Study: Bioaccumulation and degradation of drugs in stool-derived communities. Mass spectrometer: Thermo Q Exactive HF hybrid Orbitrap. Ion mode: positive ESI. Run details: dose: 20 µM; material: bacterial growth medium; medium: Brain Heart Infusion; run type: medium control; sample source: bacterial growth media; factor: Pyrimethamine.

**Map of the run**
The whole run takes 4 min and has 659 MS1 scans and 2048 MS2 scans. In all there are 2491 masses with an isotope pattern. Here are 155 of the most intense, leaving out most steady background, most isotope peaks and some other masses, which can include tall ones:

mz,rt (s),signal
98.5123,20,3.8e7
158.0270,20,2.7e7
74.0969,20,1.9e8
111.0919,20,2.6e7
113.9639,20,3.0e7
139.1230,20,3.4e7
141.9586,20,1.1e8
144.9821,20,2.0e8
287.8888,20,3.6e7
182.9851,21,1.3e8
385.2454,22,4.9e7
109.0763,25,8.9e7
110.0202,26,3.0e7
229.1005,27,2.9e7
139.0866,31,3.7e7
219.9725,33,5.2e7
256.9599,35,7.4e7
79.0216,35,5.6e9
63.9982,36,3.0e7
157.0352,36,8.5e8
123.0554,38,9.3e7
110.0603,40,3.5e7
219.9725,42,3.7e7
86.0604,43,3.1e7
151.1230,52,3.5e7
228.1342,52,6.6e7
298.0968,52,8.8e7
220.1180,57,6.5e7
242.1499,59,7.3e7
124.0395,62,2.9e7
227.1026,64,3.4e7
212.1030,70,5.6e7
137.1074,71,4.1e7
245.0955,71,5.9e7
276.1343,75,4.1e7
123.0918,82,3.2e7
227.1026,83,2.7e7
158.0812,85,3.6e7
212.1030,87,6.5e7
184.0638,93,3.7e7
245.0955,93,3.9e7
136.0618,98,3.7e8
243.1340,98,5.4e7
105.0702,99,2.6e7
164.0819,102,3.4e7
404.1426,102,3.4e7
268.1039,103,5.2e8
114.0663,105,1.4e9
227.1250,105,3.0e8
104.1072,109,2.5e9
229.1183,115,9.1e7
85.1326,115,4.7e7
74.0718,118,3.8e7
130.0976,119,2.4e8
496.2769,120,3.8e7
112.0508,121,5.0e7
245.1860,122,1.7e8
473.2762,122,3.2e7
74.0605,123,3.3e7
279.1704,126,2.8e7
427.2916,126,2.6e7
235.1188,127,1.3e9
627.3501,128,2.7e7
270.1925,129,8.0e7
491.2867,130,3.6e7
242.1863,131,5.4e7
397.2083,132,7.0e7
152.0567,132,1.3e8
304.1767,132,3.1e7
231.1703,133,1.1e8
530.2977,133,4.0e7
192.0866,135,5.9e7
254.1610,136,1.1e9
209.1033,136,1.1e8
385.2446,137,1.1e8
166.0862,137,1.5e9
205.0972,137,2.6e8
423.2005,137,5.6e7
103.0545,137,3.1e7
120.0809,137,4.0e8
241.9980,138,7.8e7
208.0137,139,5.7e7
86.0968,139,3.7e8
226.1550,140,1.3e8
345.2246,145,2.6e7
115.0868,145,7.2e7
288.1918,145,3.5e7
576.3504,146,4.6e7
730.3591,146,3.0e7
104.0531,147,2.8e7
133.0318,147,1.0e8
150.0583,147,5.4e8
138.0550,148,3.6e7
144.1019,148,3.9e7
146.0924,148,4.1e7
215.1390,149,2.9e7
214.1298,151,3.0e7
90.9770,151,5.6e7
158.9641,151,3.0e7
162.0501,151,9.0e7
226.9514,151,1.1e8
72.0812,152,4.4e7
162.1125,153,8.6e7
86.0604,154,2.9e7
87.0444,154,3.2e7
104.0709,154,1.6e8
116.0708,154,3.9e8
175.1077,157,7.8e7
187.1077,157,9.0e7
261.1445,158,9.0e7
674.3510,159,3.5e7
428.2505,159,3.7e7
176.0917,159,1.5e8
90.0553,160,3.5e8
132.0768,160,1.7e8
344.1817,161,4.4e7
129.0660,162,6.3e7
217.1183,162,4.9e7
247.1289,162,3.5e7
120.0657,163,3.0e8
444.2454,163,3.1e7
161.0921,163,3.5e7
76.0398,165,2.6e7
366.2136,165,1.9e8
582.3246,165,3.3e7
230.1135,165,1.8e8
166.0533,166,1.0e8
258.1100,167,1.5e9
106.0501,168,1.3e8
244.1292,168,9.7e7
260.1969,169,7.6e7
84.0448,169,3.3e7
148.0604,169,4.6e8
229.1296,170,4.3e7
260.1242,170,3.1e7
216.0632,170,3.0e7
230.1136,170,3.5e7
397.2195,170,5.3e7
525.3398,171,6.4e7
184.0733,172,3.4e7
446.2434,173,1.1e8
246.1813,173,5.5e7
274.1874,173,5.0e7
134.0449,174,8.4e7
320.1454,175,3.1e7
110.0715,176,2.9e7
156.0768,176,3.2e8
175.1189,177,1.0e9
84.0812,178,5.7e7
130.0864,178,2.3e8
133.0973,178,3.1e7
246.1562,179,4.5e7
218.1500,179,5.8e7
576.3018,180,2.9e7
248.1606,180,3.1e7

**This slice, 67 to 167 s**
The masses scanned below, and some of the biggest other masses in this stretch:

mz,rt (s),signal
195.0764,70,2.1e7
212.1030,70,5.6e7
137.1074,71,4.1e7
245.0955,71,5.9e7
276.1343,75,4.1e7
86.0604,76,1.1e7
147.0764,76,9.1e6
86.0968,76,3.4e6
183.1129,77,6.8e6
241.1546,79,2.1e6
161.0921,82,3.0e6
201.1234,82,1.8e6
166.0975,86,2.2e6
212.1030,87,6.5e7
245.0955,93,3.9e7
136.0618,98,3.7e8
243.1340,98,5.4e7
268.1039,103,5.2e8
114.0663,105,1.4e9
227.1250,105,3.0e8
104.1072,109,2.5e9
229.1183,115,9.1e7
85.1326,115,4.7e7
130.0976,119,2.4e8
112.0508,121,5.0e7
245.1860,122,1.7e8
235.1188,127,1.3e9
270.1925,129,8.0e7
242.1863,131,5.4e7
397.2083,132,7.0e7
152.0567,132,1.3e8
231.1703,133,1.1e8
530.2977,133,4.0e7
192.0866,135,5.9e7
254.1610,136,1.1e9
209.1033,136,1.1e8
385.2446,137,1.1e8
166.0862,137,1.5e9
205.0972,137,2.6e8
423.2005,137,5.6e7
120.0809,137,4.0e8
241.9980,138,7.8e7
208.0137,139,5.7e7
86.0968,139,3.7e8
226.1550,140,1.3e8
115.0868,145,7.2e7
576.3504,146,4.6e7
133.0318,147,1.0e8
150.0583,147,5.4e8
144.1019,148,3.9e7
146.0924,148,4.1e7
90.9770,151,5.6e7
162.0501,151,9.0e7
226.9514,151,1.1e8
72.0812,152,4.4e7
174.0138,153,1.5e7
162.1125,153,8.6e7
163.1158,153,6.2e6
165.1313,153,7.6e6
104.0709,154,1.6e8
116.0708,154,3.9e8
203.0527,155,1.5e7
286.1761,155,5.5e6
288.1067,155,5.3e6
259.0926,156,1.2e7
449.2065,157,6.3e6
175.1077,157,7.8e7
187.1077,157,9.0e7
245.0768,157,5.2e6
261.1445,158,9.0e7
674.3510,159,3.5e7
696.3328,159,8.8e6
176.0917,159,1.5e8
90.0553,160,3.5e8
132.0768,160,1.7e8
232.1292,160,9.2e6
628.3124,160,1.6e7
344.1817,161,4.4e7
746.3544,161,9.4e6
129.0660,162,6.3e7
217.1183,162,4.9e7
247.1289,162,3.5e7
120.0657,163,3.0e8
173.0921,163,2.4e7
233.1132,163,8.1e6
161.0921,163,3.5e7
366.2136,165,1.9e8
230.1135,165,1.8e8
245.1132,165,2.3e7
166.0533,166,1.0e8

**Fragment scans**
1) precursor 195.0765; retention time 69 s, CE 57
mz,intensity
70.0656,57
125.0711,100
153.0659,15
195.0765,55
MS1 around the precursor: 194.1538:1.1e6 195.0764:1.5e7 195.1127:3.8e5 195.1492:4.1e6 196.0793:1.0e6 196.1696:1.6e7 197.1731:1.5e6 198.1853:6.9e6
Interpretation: [M+H-H2O]+ of C9H12N2O4; a weak lead is O=C(O)CC1NC(=O)C2CCCN2C1=O or something close to it.
Assigned peaks: m/z 70.0656 C4H8N+; m/z 125.0711 C6H9N2O+ loss of C3H2O2; m/z 153.0659 C7H9N2O2+ loss of C2H2O; m/z 195.0765 C9H11N2O3+ (precursor)

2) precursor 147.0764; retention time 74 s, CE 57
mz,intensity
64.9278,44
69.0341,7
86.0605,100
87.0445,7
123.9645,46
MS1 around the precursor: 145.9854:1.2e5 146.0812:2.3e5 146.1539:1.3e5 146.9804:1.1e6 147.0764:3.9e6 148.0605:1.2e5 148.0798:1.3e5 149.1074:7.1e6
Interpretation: [M+H]+ of C5H10N2O3; best candidate, uncertain: 4-Ureido-butyric acid, NC(=O)NCCCC(=O)O.
Assigned peaks: m/z 69.0341 C4H5O+ loss of CH6N2O2; m/z 86.0605 C4H8NO+ loss of CH3NO2; m/z 87.0445 C4H7O2+ loss of CH4N2O
Chance of each structure for C5H10N2O3 [M+H]+: 4-Ureido-butyric acid, NC(=O)NCCCC(=O)O 0.50; not listed 0.50

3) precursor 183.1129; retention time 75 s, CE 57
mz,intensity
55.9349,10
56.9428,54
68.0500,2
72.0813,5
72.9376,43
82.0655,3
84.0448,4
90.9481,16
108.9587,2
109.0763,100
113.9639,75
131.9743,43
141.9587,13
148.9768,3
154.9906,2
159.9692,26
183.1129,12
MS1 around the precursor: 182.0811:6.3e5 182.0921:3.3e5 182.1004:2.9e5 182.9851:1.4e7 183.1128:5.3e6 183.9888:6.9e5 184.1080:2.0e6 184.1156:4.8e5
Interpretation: Tentative composition C9H15N2O2+. May be an in-source fragment. Some main peaks are unassigned, so the spectrum may be mixed. The spectrum may be mixed.

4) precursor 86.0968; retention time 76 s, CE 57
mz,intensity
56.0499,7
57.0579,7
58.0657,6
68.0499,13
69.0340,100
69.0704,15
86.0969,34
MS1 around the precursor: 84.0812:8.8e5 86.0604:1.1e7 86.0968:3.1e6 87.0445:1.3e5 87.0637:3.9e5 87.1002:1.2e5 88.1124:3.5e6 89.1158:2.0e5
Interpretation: Ion formula C5H12N+; adduct and structure open. The spectrum may be mixed.

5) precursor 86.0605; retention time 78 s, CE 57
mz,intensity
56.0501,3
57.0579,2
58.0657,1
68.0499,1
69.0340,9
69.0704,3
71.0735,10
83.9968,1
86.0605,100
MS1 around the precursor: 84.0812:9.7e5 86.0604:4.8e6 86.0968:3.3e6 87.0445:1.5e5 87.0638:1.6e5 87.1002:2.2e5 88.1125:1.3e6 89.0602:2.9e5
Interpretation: Elutes with scan 2, which has this ion among its fragments, so it may be a piece broken off in the ion source. Without that clue: Neutral losses: NH3 to 69.0340, CH2O to 56.0501. Small ions: 69.0340 C4H5O+, 68.0499 C4H6N+, 58.0657 C3H8N+. No formula scored well. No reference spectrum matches.

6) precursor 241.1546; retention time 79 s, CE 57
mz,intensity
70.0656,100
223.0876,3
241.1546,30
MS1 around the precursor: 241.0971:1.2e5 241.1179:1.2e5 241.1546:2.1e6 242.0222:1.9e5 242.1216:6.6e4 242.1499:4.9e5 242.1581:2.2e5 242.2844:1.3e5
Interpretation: C12H21N2O3+; most likely C12H20N2O3 as [M+H]+. No structure assigned. Class: Carboxylic acids and derivatives.
Assigned peaks: m/z 70.0656 C4H8N+; m/z 241.1546 C12H21N2O3+ (precursor)
Chance of each structure for C12H20N2O3 [M+H]+: O=C(NC1(C(=O)O)CCCCC1)C1CCCN1 0.41; not listed 0.59

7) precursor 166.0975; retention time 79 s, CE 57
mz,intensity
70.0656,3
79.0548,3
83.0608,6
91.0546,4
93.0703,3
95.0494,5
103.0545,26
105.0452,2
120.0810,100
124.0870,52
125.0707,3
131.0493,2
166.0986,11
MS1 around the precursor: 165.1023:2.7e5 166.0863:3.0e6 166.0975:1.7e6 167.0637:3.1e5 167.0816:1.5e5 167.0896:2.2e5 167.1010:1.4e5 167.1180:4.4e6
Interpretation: C8H12N3O+; most likely C8H11N3O as [M+H]+. No structure assigned. The spectrum may be mixed.

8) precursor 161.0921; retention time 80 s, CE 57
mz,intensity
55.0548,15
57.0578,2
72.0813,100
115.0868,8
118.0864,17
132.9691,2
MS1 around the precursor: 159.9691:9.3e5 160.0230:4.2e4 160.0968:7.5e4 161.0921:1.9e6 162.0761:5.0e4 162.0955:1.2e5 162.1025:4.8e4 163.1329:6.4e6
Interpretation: Likely N-carbamoyl-valine, CC(C)C(NC(N)=O)C(=O)O (C6H12N2O3, [M+H]+). Class: Carboxylic acids and derivatives.
Assigned peaks: m/z 55.0548 C4H7+; m/z 72.0813 C4H10N+ valine immonium; m/z 115.0868 C5H11N2O+ loss of CH2O2; m/z 118.0864 C5H12NO2+ loss of HNCO
Chance of each structure for C6H12N2O3 [M+H]+: N-carbamoyl-valine, CC(C)C(NC(N)=O)C(=O)O 0.80; not listed 0.20

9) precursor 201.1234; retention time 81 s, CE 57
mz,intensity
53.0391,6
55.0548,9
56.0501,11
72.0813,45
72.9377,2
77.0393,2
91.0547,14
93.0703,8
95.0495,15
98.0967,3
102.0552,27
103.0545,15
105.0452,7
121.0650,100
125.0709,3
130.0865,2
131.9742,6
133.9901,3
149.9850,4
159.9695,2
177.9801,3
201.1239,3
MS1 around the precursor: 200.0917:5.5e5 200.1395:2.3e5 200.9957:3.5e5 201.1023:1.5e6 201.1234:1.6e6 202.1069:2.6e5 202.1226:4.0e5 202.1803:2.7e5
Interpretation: [M+H]+ of C9H16N2O3; a weak lead is 1-(2-amino-3-methylbutanoyl)azetidine-2-carboxylic acid, CC(C)C(N)C(=O)N1CCC1C(=O)O or something close to it. The spectrum may be mixed.
Assigned peaks: m/z 53.0391 C4H5+; m/z 55.0548 C4H7+; m/z 56.0501 C3H6N+; m/z 72.0813 C4H10N+; m/z 91.0547 C7H7+; m/z 93.0703 C7H9+; m/z 95.0495 C6H7O+; m/z 102.0552 C4H8NO2+ loss of C5H9NO; m/z 103.0545 C8H7+; m/z 105.0452 C6H5N2+; m/z 121.0650 C8H9O+; m/z 201.1239 C9H17N2O3+ (precursor)

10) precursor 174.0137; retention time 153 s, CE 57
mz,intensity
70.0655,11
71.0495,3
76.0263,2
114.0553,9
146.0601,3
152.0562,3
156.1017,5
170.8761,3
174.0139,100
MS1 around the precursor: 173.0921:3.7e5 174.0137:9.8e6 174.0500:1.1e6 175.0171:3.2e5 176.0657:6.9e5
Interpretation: No formula scored well. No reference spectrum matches.

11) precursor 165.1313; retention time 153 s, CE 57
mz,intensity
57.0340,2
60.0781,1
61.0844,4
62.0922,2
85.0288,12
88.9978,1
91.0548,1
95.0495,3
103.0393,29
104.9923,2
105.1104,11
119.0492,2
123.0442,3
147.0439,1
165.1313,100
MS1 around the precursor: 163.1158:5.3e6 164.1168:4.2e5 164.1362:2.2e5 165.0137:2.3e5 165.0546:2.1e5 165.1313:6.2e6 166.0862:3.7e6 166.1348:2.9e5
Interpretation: Neutral losses: C2H4O2 to 105.1104. No formula scored well. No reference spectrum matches.

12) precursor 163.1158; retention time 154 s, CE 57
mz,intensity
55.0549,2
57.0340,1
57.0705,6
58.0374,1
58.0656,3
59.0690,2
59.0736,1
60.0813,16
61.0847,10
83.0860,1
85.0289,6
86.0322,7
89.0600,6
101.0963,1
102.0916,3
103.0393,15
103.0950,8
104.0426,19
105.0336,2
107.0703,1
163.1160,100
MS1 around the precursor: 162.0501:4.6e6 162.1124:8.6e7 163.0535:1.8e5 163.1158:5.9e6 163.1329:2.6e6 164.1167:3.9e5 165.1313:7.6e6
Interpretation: Ion formula C7H16NO3+; adduct and structure open. Class: Organonitrogen compounds. What was isolated is the M+1 isotope of that ion.

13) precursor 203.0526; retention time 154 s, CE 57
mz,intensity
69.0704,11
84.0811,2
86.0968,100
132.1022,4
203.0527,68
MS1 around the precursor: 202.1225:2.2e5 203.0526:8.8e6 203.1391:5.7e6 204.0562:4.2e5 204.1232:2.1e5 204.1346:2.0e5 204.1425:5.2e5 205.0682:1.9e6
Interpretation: No formula scored well. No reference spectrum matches.

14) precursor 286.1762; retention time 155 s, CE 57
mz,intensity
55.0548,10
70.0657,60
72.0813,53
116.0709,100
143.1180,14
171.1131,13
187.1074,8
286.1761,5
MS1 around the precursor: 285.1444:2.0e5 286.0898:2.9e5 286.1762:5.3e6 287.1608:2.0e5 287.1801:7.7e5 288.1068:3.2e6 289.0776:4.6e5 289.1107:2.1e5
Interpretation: [M+H]+ of C13H23N3O4; a weak lead is Ala-Val-Pro, CC(N)C(=O)NC(C(=O)N1CCCC1C(=O)O)C(C)C or something close to it. Class: Carboxylic acids and derivatives.
Assigned peaks: m/z 55.0548 C4H7+; m/z 70.0657 C4H8N+; m/z 72.0813 C4H10N+; m/z 116.0709 C5H10NO2+; m/z 143.1180 C7H15N2O+; m/z 171.1131 C8H15N2O2+; m/z 187.1074 C8H15N2O3+ loss of C5H9NO; m/z 286.1761 C13H24N3O4+ (precursor)

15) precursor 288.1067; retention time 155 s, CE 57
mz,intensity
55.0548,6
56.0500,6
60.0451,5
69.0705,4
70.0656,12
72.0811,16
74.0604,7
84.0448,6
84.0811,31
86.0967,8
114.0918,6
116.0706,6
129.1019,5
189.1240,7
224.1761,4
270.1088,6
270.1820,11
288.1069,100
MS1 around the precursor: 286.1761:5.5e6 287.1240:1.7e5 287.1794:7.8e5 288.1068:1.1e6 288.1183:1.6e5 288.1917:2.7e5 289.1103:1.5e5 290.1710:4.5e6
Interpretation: C11H15N5NaO3+; most likely C11H15N5O3 as [M+Na]+. No structure assigned. Class: Carboxylic acids and derivatives. This ion alone may not settle the call.
Assigned peaks: m/z 55.0548 C4H7+; m/z 56.0500 C3H6N+; m/z 60.0451 C2H6NO+; m/z 69.0705 C5H9+; m/z 70.0656 C4H8N+; m/z 72.0811 C4H10N+; m/z 74.0604 C3H8NO+; m/z 84.0448 C4H6NO+; m/z 84.0811 C5H10N+; m/z 86.0967 C5H12N+; m/z 114.0918 C6H12NO+; m/z 116.0706 C5H10NO2+; m/z 129.1019 C6H13N2O+; m/z 288.1069 C11H15N5NaO3+ (precursor)

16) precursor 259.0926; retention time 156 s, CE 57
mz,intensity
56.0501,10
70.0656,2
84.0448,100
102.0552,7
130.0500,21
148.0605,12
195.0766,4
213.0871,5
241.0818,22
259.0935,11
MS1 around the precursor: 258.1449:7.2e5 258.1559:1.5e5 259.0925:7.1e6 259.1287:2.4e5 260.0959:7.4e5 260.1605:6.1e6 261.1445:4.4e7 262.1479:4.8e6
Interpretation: [M+H-H2O]+ of C10H16N2O7; a weak lead is Glu-glu, NC(CCC(=O)O)C(=O)NC(CCC(=O)O)C(=O)O or something close to it. Class: Carboxylic acids and derivatives.
Assigned peaks: m/z 56.0501 C3H6N+; m/z 84.0448 C4H6NO+; m/z 102.0552 C4H8NO2+; m/z 130.0500 C5H8NO3+; m/z 148.0605 C5H10NO4+; m/z 195.0766 C9H11N2O3+ loss of CH2O2 + H2O; m/z 213.0871 C9H13N2O4+ loss of CH2O2; m/z 241.0818 C10H13N2O5+ loss of H2O; m/z 259.0935 C10H15N2O6+ (precursor)

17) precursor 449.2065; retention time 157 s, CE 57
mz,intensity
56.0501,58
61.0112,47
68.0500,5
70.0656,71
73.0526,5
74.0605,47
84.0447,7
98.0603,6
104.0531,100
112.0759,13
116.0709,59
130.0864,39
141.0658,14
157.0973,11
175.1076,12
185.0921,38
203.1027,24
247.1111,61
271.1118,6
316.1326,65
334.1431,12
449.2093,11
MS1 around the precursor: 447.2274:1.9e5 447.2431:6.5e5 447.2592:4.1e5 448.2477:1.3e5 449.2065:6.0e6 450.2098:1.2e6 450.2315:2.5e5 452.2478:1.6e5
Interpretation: [M+H]+ of C18H32N4O7S; a weak lead is CSCCC(NC(=O)C(NC(=O)C(N)C(C)O)C(C)O)C(=O)N1CCCC1C(=O)O or something close to it. Class: Carboxylic acids and derivatives.
Assigned peaks: m/z 56.0501 C3H6N+; m/z 61.0112 C2H5S+; m/z 68.0500 C4H6N+; m/z 70.0656 C4H8N+; m/z 74.0605 C3H8NO+; m/z 84.0447 C4H6NO+; m/z 98.0603 C5H8NO+; m/z 104.0531 C4H10NS+; m/z 112.0759 C6H10NO+; m/z 116.0709 C5H10NO2+; m/z 130.0864 C6H12NO2+; m/z 141.0658 C6H9N2O2+; m/z 157.0973 C7H13N2O2+; m/z 175.1076 C7H15N2O3+; m/z 185.0921 C8H13N2O3+; m/z 203.1027 C8H15N2O4+; m/z 247.1111 C10H19N2O3S+; m/z 271.1118 C12H19N2O3S+; m/z 316.1326 C13H22N3O4S+; m/z 334.1431 C13H24N3O5S+; m/z 449.2093 C18H33N4O7S+ (precursor)

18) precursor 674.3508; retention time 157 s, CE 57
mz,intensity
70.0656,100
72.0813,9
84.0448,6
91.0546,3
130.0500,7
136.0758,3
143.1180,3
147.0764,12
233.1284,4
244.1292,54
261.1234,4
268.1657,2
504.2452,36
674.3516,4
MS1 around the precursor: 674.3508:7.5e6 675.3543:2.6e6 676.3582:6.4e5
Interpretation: [M+H]+ of C32H47N7O9; a weak lead is CC(N)C(=O)NC(C(=O)N1CCCC1C(=O)NC(Cc1ccc(O)cc1)C(=O)N1CCCC1C(=O)NC(CCC(N)=O)C(=O)O)C(C)C or something close to it. Class: Carboxylic acids and derivatives.
Assigned peaks: m/z 70.0656 C4H8N+; m/z 72.0813 C4H10N+; m/z 84.0448 C4H6NO+; m/z 130.0500 C5H8NO3+; m/z 147.0764 C5H11N2O3+; m/z 233.1284 C13H17N2O2+; m/z 244.1292 C10H18N3O4+; m/z 504.2452 C24H34N5O7+; m/z 674.3516 C32H48N7O9+ (precursor)

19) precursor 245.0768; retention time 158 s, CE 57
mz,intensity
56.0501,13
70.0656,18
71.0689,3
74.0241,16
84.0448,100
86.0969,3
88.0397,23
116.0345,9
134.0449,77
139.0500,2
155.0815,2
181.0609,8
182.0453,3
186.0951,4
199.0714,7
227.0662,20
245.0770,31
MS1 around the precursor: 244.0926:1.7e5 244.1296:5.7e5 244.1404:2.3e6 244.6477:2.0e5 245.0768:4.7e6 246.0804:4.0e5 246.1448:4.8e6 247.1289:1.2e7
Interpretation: [M+H]+ of C9H12N2O6; a weak lead is PyroGlu-Asp, O=C(O)CC(NC(=O)C1CCC(=O)N1)C(=O)O or something close to it.
Assigned peaks: m/z 56.0501 C3H6N+; m/z 70.0656 C4H8N+; m/z 74.0241 C2H4NO2+; m/z 84.0448 C4H6NO+; m/z 88.0397 C3H6NO2+; m/z 116.0345 C4H6NO3+; m/z 134.0449 C4H8NO4+; m/z 181.0609 C8H9N2O3+ loss of CH2O2 + H2O; m/z 199.0714 C8H11N2O4+ loss of CH2O2; m/z 227.0662 C9H11N2O5+ loss of H2O; m/z 245.0770 C9H13N2O6+ (precursor)

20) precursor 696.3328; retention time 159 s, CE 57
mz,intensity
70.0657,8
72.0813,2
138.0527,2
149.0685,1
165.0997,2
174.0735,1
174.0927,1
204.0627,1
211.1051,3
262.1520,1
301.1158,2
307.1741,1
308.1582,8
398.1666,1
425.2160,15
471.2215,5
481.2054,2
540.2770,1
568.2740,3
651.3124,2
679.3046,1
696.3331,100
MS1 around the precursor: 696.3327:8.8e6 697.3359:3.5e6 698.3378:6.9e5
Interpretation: Elutes with scan 18, and together they fit one molecule, C32H47N7O9, as [M+H]+ there and [M+Na]+ here. [M+Na]+ of C32H47N7O9; a weak lead is CC(N)C(=O)NC(C(=O)N1CCCC1C(=O)NC(Cc1ccc(O)cc1)C(=O)N1CCCC1C(=O)NC(CCC(N)=O)C(=O)O)C(C)C or something close to it. Class: Carboxylic acids and derivatives.
Assigned peaks: m/z 70.0657 C4H8N+; m/z 72.0813 C4H10N+; m/z 165.0997 C7H14N2NaO+; m/z 174.0927 C11H12NO+; m/z 262.1520 C9H20N5O4+; m/z 481.2054 C20H29N6O8+; m/z 540.2770 C21H39N7NaO8+; m/z 651.3124 C31H44N6NaO8+ loss of CH3NO; m/z 696.3331 C32H47N7NaO9+ (precursor)

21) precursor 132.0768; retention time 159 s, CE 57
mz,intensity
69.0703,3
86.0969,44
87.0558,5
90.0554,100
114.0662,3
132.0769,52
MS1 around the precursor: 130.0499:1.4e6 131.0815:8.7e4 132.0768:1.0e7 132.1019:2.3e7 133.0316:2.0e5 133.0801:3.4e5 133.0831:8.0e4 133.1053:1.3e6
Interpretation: Likely Creatine, CN(CC(=O)O)C(=N)N (C4H9N3O2, [M+H]+). Class: Carboxylic acids and derivatives. The spectrum may be mixed.
Assigned peaks: m/z 87.0558 C3H7N2O+ loss of CH3NO; m/z 90.0554 C3H8NO2+ loss of CH2N2; m/z 132.0769 C4H10N3O2+ (precursor)
Chance of each structure for C4H9N3O2 [M+H]+: Creatine, CN(CC(=O)O)C(=N)N 0.88; not listed 0.12

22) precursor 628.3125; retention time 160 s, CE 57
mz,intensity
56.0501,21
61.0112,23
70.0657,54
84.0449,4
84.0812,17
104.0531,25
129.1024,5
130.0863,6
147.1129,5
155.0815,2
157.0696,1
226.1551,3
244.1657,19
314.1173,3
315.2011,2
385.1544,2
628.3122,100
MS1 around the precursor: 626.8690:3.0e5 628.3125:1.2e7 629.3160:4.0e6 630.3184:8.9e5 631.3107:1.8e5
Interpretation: C27H46N7O8S+; most likely C27H45N7O8S as [M+H]+. No structure assigned. Class: Polypeptides.
Assigned peaks: m/z 56.0501 C3H6N+; m/z 61.0112 C2H5S+; m/z 70.0657 C4H8N+; m/z 84.0449 C4H6NO+; m/z 84.0812 C5H10N+; m/z 104.0531 C4H10NS+; m/z 129.1024 C6H13N2O+; m/z 130.0863 C6H12NO2+; m/z 147.1129 C6H15N2O2+; m/z 226.1551 C11H20N3O2+; m/z 244.1657 C11H22N3O3+; m/z 314.1173 C13H20N3O4S+; m/z 628.3122 C27H46N7O8S+ (precursor)
Chance of each structure for C27H45N7O8S [M+H]+: CSCCC(NC(=O)C(C)NC(=O)C1CCC(=O)N1)C(=O)NC(C)C(=O)N1CCCC1C(=O)NC(CCCCN)C(=O)O (in silico) 0.14; not listed 0.86

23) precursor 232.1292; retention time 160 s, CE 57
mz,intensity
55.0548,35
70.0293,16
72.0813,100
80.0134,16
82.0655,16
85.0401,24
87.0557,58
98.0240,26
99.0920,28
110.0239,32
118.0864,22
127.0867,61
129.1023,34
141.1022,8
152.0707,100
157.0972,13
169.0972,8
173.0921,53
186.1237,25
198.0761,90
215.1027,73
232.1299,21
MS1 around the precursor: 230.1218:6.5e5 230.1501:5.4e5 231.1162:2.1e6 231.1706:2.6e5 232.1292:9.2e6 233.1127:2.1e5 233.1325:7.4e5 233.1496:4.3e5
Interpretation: Likely Asn-Val, CC(C)C(NC(=O)C(N)CC(N)=O)C(=O)O or a close isomer (C9H17N3O4, [M+H]+). Class: Carboxylic acids and derivatives.
Assigned peaks: m/z 55.0548 C4H7+; m/z 70.0293 C3H4NO+; m/z 72.0813 C4H10N+; m/z 80.0134 C4H2NO+; m/z 82.0655 C5H8N+; m/z 85.0401 C3H5N2O+; m/z 87.0557 C3H7N2O+; m/z 98.0240 C4H4NO2+; m/z 99.0920 C5H11N2+; m/z 110.0239 C5H4NO2+; m/z 118.0864 C5H12NO2+; m/z 127.0867 C6H11N2O+; m/z 129.1023 C6H13N2O+; m/z 141.1022 C7H13N2O+ loss of C2H5NO3; m/z 152.0707 C8H10NO2+; m/z 157.0972 C7H13N2O2+ loss of C2H5NO2; m/z 169.0972 C8H13N2O2+ loss of CH5NO2; m/z 173.0921 C7H13N2O3+ loss of C2H5NO; m/z 186.1237 C8H16N3O2+ loss of CH2O2; m/z 215.1027 C9H15N2O4+ loss of NH3; m/z 232.1299 C9H18N3O4+ (precursor)

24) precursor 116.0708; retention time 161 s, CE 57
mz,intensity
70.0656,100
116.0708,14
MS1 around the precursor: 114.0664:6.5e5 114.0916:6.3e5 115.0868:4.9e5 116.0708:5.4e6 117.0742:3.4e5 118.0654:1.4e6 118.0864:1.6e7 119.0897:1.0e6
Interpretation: Ion formula C5H10NO2+; adduct and structure open. This scan alone may not settle the call.
Assigned peaks: m/z 70.0656 C4H8N+ loss of CH2O2; m/z 116.0708 C5H10NO2+ (precursor)
Chance of each structure for C5H9NO2 [M+H]+: Proline, O=C(O)C1CCCN1 0.32; Allylglycine, C=CCC(N)C(=O)O 0.03; not listed 0.65

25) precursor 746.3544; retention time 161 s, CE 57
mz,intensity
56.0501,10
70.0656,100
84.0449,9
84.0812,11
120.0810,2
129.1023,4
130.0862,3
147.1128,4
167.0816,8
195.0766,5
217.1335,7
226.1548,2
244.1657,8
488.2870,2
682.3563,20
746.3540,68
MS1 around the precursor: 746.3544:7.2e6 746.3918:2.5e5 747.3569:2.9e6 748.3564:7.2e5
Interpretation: C35H52N7O9S+; most likely C35H51N7O9S as [M+H]+. No structure assigned.
Assigned peaks: m/z 56.0501 C3H6N+; m/z 70.0656 C4H8N+; m/z 84.0449 C4H6NO+; m/z 84.0812 C5H10N+; m/z 147.1128 C6H15N2O2+; m/z 167.0816 C8H11N2O2+; m/z 195.0766 C9H11N2O3+; m/z 217.1335 C13H17N2O+; m/z 244.1657 C11H22N3O3+; m/z 682.3563 C34H48N7O8+ loss of CH4OS; m/z 746.3540 C35H52N7O9S+ (precursor)

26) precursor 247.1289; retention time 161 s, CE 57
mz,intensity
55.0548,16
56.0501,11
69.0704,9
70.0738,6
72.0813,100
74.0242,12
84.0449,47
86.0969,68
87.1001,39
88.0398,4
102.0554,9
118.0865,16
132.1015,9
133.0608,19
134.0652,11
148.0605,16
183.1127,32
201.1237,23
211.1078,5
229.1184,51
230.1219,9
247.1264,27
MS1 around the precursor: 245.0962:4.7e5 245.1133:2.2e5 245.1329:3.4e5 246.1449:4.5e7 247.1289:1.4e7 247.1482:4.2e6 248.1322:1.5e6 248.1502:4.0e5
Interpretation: [M+H]+ of C10H18N2O5; a weak lead is H-glu-val-oh, CC(C)C(NC(=O)C(N)CCC(=O)O)C(=O)O or something close to it.
Assigned peaks: m/z 55.0548 C4H7+; m/z 56.0501 C3H6N+; m/z 69.0704 C5H9+; m/z 72.0813 C4H10N+; m/z 74.0242 C2H4NO2+; m/z 84.0449 C4H6NO+; m/z 86.0969 C5H12N+; m/z 88.0398 C3H6NO2+; m/z 102.0554 C4H8NO2+; m/z 118.0865 C5H12NO2+; m/z 132.1015 C6H14NO2+; m/z 133.0608 C4H9N2O3+; m/z 148.0605 C5H10NO4+ loss of C5H9NO; m/z 183.1127 C9H15N2O2+ loss of CH2O2 + H2O; m/z 201.1237 C9H17N2O3+ loss of CH2O2; m/z 211.1078 C10H15N2O3+ loss of 2 H2O; m/z 229.1184 C10H17N2O4+ loss of H2O
Chance of each structure for C10H18N2O5 [M+H]+: H-glu-val-oh, CC(C)C(NC(=O)C(N)CCC(=O)O)C(=O)O 0.42; gamma-glutamylvaline, CC(C)C(NC(=O)CCC(N)C(=O)O)C(=O)O 0.11; not listed 0.47

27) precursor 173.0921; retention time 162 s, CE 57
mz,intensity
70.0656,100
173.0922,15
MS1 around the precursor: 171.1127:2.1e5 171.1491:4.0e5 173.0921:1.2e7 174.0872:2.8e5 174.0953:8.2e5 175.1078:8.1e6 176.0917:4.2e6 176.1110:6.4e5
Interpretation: Ion formula C7H13N2O3+; adduct and structure open. May be an in-source fragment.
Assigned peaks: m/z 70.0656 C4H8N+; m/z 173.0922 C7H13N2O3+ (precursor)

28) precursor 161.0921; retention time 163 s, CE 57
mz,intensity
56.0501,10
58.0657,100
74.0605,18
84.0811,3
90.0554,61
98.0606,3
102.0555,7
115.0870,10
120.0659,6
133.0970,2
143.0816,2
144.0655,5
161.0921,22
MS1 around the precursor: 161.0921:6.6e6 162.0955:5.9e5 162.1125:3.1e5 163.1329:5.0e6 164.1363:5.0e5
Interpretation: Likely alanyl-L-alanine, CC(N)C(=O)NC(C)C(=O)O or a close isomer (C6H12N2O3, [M+H]+).
Assigned peaks: m/z 56.0501 C3H6N+; m/z 58.0657 C3H8N+; m/z 74.0605 C3H8NO+ loss of C3H5NO2; m/z 90.0554 C3H8NO2+ loss of C3H5NO; m/z 102.0555 C4H8NO2+ loss of C2H5NO; m/z 115.0870 C5H11N2O+ loss of CH2O2; m/z 120.0659 C4H10NO3+ loss of C2H3N; m/z 144.0655 C6H10NO3+ loss of NH3; m/z 161.0921 C6H13N2O3+ (precursor)

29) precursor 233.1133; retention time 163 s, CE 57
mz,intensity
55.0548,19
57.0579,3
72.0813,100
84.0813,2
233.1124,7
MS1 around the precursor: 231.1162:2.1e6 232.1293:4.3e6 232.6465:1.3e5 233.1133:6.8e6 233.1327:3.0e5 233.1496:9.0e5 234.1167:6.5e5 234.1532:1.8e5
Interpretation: Likely H-val-asp-oh, CC(C)C(N)C(=O)NC(CC(=O)O)C(=O)O or a close isomer (C9H16N2O5, [M+H]+). Class: Carboxylic acids and derivatives.
Assigned peaks: m/z 55.0548 C4H7+; m/z 72.0813 C4H10N+; m/z 233.1124 C9H17N2O5+ (precursor)

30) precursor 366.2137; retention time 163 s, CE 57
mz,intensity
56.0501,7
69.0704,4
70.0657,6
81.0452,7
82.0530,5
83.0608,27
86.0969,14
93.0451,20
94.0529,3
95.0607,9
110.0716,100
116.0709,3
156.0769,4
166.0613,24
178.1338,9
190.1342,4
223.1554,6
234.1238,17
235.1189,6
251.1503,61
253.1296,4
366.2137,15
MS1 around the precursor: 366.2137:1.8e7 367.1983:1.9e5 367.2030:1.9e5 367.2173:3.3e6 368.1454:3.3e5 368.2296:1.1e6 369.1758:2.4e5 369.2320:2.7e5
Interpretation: [M+H]+ of C17H27N5O4; a weak lead is CC(C)CC(N)C(=O)NC(Cc1cnc[nH]1)C(=O)N1CCCC1C(=O)O or something close to it.
Assigned peaks: m/z 56.0501 C3H6N+; m/z 70.0657 C4H8N+; m/z 81.0452 C4H5N2+; m/z 83.0608 C4H7N2+; m/z 86.0969 C5H12N+; m/z 93.0451 C5H5N2+; m/z 95.0607 C5H7N2+; m/z 110.0716 C5H8N3+; m/z 166.0613 C7H8N3O2+; m/z 178.1338 C10H16N3+; m/z 223.1554 C11H19N4O+; m/z 234.1238 C12H16N3O2+; m/z 235.1189 C11H15N4O2+; m/z 251.1503 C12H19N4O2+; m/z 253.1296 C11H17N4O3+; m/z 366.2137 C17H28N5O4+ (precursor)
Chance of each structure for C17H27N5O4 [M+H]+: CC(C)CC(N)C(=O)NC(Cc1cnc[nH]1)C(=O)N1CCCC1C(=O)O 0.39; CCC(C)C(N)C(=O)NC(Cc1cnc[nH]1)C(=O)N1CCCC1C(=O)O 0.17; not listed 0.44

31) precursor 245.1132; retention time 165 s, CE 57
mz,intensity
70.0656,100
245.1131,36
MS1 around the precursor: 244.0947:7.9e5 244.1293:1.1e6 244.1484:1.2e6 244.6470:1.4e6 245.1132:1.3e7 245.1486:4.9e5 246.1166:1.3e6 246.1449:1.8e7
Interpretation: Likely Prolylglutamic acid, O=C(O)CCC(NC(=O)C1CCCN1)C(=O)O or a close isomer (C10H16N2O5, [M+H]+). Class: Carboxylic acids and derivatives.
Assigned peaks: m/z 70.0656 C4H8N+; m/z 245.1131 C10H17N2O5+ (precursor)

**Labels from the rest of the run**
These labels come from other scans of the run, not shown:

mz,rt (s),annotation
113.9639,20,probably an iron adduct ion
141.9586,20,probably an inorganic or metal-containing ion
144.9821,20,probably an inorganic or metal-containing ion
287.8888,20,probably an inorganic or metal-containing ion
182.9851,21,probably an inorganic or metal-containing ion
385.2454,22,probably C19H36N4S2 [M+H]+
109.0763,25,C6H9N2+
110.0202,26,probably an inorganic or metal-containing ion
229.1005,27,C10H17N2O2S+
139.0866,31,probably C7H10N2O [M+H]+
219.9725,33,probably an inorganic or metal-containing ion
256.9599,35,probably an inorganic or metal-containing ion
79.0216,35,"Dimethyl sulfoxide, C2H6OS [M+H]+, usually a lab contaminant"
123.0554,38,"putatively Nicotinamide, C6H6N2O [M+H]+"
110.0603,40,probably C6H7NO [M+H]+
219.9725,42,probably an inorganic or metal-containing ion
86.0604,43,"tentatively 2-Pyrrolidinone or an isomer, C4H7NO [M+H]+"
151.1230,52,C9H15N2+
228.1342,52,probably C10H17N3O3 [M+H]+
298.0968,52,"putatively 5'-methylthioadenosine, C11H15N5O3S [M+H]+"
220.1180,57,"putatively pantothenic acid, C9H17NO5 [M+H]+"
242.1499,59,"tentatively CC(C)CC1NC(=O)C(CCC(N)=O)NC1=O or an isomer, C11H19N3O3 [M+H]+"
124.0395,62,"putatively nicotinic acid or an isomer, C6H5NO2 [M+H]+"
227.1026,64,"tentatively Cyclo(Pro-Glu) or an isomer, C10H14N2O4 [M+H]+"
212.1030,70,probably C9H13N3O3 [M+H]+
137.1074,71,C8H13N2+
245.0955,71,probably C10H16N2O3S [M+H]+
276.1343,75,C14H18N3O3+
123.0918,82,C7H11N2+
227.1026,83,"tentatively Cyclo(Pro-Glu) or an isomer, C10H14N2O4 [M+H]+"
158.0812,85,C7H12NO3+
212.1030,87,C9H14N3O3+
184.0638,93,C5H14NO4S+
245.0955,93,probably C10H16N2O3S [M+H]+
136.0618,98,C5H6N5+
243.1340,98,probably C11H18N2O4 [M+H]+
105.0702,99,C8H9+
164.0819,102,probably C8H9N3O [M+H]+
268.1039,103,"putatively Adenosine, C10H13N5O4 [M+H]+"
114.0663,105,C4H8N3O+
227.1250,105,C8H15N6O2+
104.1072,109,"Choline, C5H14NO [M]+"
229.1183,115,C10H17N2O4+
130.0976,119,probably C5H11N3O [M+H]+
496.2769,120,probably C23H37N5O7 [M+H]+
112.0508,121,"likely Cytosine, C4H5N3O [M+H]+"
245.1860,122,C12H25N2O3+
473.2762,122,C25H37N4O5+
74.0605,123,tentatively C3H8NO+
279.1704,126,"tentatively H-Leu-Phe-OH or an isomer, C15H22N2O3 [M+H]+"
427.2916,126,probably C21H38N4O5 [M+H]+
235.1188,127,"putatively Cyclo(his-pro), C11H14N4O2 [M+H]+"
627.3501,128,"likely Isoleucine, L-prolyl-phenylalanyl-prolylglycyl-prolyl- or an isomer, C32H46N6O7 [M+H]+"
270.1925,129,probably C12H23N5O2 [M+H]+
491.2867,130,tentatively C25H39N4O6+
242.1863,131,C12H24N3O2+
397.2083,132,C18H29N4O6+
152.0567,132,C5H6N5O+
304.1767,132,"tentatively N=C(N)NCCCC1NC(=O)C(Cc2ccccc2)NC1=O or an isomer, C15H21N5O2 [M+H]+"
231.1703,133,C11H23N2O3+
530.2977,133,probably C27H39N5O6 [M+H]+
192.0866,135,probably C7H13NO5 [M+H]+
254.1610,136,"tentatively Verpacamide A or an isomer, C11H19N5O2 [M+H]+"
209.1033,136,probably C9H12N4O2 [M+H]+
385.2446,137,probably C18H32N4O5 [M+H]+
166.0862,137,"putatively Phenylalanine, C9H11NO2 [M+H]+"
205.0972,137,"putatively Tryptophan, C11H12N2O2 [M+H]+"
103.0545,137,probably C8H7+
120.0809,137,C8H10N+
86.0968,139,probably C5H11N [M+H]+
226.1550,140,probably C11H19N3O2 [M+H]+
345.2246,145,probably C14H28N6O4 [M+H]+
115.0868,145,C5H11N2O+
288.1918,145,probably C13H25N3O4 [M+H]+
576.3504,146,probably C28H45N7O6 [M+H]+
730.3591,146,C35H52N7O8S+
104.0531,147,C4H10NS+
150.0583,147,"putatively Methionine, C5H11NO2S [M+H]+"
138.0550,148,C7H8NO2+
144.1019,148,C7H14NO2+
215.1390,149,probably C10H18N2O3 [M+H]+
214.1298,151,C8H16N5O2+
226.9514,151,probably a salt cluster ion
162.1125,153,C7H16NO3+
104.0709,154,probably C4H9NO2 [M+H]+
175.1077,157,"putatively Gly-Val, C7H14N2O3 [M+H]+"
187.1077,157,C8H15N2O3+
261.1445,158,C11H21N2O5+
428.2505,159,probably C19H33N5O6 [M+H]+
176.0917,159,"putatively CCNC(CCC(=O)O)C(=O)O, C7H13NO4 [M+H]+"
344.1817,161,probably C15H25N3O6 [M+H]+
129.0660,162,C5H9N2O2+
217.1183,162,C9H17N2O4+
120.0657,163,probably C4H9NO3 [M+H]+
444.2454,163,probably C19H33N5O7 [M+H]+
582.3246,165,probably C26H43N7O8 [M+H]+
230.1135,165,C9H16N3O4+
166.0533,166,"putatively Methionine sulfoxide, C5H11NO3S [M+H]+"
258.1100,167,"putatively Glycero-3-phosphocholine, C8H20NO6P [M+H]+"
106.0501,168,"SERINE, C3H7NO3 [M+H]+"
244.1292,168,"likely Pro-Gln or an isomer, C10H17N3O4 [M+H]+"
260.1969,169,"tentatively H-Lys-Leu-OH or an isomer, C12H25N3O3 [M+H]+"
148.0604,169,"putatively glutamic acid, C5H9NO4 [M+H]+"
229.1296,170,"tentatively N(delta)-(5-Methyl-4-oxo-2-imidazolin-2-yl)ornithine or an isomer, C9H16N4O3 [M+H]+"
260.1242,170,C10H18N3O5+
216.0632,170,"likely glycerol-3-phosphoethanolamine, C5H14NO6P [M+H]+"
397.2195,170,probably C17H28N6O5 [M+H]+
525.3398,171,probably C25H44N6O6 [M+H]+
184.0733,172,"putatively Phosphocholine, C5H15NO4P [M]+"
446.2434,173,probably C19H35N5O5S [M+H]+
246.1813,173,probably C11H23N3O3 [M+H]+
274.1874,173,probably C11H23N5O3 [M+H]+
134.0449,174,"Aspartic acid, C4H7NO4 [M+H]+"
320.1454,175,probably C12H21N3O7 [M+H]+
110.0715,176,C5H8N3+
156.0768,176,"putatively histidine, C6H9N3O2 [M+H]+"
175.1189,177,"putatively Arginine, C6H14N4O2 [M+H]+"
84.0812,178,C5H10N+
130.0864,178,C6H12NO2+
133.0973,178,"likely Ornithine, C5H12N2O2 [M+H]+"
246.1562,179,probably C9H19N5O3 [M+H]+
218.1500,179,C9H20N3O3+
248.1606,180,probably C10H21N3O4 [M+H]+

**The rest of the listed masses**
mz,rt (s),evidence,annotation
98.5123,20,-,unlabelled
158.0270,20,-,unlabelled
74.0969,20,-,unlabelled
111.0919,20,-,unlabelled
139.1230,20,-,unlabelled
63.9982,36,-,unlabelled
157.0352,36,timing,"probably [2M+H]+ of the molecule that gives 79.0216 (Dimethyl sulfoxide), usually a lab contaminant"
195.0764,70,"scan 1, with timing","tentatively O=C(O)CC1NC(=O)C2CCCN2C1=O or an isomer, C9H12N2O4 [M+H-H2O]+, though it may just be [M+H-NH3]+ of the molecule that gives 212.1030 (C9H13N3O3)"
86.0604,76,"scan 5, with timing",probably an in-source fragment of the molecule that gives 147.0764 (tentatively 4-Ureido-butyric acid)
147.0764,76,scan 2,"tentatively 4-Ureido-butyric acid, C5H10N2O3 [M+H]+"
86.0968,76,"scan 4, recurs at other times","probably C5H12N+ (the spectrum may be mixed) (perhaps background, or a peak's tail)"
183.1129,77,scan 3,tentatively C9H15N2O2+ (the spectrum may be mixed)
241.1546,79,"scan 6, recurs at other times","probably C12H20N2O3 [M+H]+ (perhaps background, or a peak's tail)"
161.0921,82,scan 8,"likely N-carbamoyl-valine, C6H12N2O3 [M+H]+"
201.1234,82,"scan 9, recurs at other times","tentatively 1-(2-amino-3-methylbutanoyl)azetidine-2-carboxylic acid or an isomer, C9H16N2O3 [M+H]+ (the spectrum may be mixed) (perhaps background, or a peak's tail)"
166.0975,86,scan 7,probably C8H11N3O [M+H]+ (the spectrum may be mixed)
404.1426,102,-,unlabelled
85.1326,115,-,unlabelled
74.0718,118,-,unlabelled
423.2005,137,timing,probably [M+K]+ of the molecule that gives 385.2446 (C18H32N4O5)
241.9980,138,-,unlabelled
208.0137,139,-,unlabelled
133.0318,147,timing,probably [M+H-NH3]+ of the molecule that gives 150.0583 (putatively Methionine)
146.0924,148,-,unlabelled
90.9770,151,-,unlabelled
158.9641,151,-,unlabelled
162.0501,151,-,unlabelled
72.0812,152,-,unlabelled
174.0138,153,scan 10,unlabelled
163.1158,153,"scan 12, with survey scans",probably an isotope peak of 162.1125
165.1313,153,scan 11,unlabelled
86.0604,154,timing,probably [M+H-H2O]+ of the molecule that gives 104.0709 (C4H9NO2)
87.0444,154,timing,probably [M+H-NH3]+ of the molecule that gives 104.0709 (C4H9NO2)
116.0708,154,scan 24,probably C5H10NO2+
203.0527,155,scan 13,unlabelled
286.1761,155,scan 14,"tentatively Ala-Val-Pro or an isomer, C13H23N3O4 [M+H]+"
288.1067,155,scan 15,probably C11H15N5O3 [M+Na]+
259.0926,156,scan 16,"tentatively Glu-glu or an isomer, C10H16N2O7 [M+H-H2O]+"
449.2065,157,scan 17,"tentatively CSCCC(NC(=O)C(NC(=O)C(N)C(C)O)C(C)O)C(=O)N1CCCC1C(=O)O or an isomer, C18H32N4O7S [M+H]+"
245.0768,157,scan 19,"tentatively PyroGlu-Asp or an isomer, C9H12N2O6 [M+H]+"
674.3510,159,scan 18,"tentatively CC(N)C(=O)NC(C(=O)N1CCCC1C(=O)NC(Cc1ccc(O)cc1)C(=O)N1CCCC1C(=O)NC(CCC(N)=O)C(=O)O)C(C)C or an isomer, C32H47N7O9 [M+H]+"
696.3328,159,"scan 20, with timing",probably [M+Na]+ of the molecule that gives 674.3510 (C32H47N7O9)
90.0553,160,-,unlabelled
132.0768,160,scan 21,"likely Creatine, C4H9N3O2 [M+H]+ (the spectrum may be mixed)"
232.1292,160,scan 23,"likely Asn-Val or an isomer, C9H17N3O4 [M+H]+"
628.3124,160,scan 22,probably C27H45N7O8S [M+H]+
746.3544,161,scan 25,probably C35H51N7O9S [M+H]+
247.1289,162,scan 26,"tentatively H-glu-val-oh or an isomer, C10H18N2O5 [M+H]+"
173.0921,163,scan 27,probably C7H13N2O3+
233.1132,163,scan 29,"likely H-val-asp-oh or an isomer, C9H16N2O5 [M+H]+"
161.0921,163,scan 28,"likely alanyl-L-alanine or an isomer, C6H12N2O3 [M+H]+"
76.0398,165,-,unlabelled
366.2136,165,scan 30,"tentatively CC(C)CC(N)C(=O)NC(Cc1cnc[nH]1)C(=O)N1CCCC1C(=O)O or an isomer, C17H27N5O4 [M+H]+"
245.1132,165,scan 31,"likely Prolylglutamic acid or an isomer, C10H16N2O5 [M+H]+"
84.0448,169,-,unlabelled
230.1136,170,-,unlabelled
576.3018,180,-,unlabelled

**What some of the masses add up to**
- At 35 s, 2 masses probably come from one molecule, Dimethyl sulfoxide (C2H6OS), usually a lab contaminant: 79.0216 [M+H]+ and 157.0352 [2M+H]+.
- At 76 s, 2 masses probably come from one molecule, tentatively 4-Ureido-butyric acid (C5H10N2O3): 147.0764 [M+H]+ and 86.0604 fragment.
- At 137 s, 2 masses probably come from one molecule, C18H32N4O5: 385.2446 [M+H]+ and 423.2005 [M+K]+.
- At 147 s, 2 masses probably come from one molecule, putatively Methionine (C5H11NO2S): 150.0583 [M+H]+ and 133.0318 [M+H-NH3]+.
- At 154 s, 3 masses probably come from one molecule, C4H9NO2: 104.0709 [M+H]+, 86.0604 [M+H-H2O]+ and 87.0444 [M+H-NH3]+.
- At 159 s, 2 masses probably come from one molecule, tentatively CC(N)C(=O)NC(C(=O)N1CCCC1C(=O)NC(Cc1ccc(O)cc1)C(=O)N1CCCC1C(=O)NC(CCC(N)=O)C(=O)O)C(C)C or an isomer (C32H47N7O9): 674.3510 [M+H]+ and 696.3328 [M+Na]+.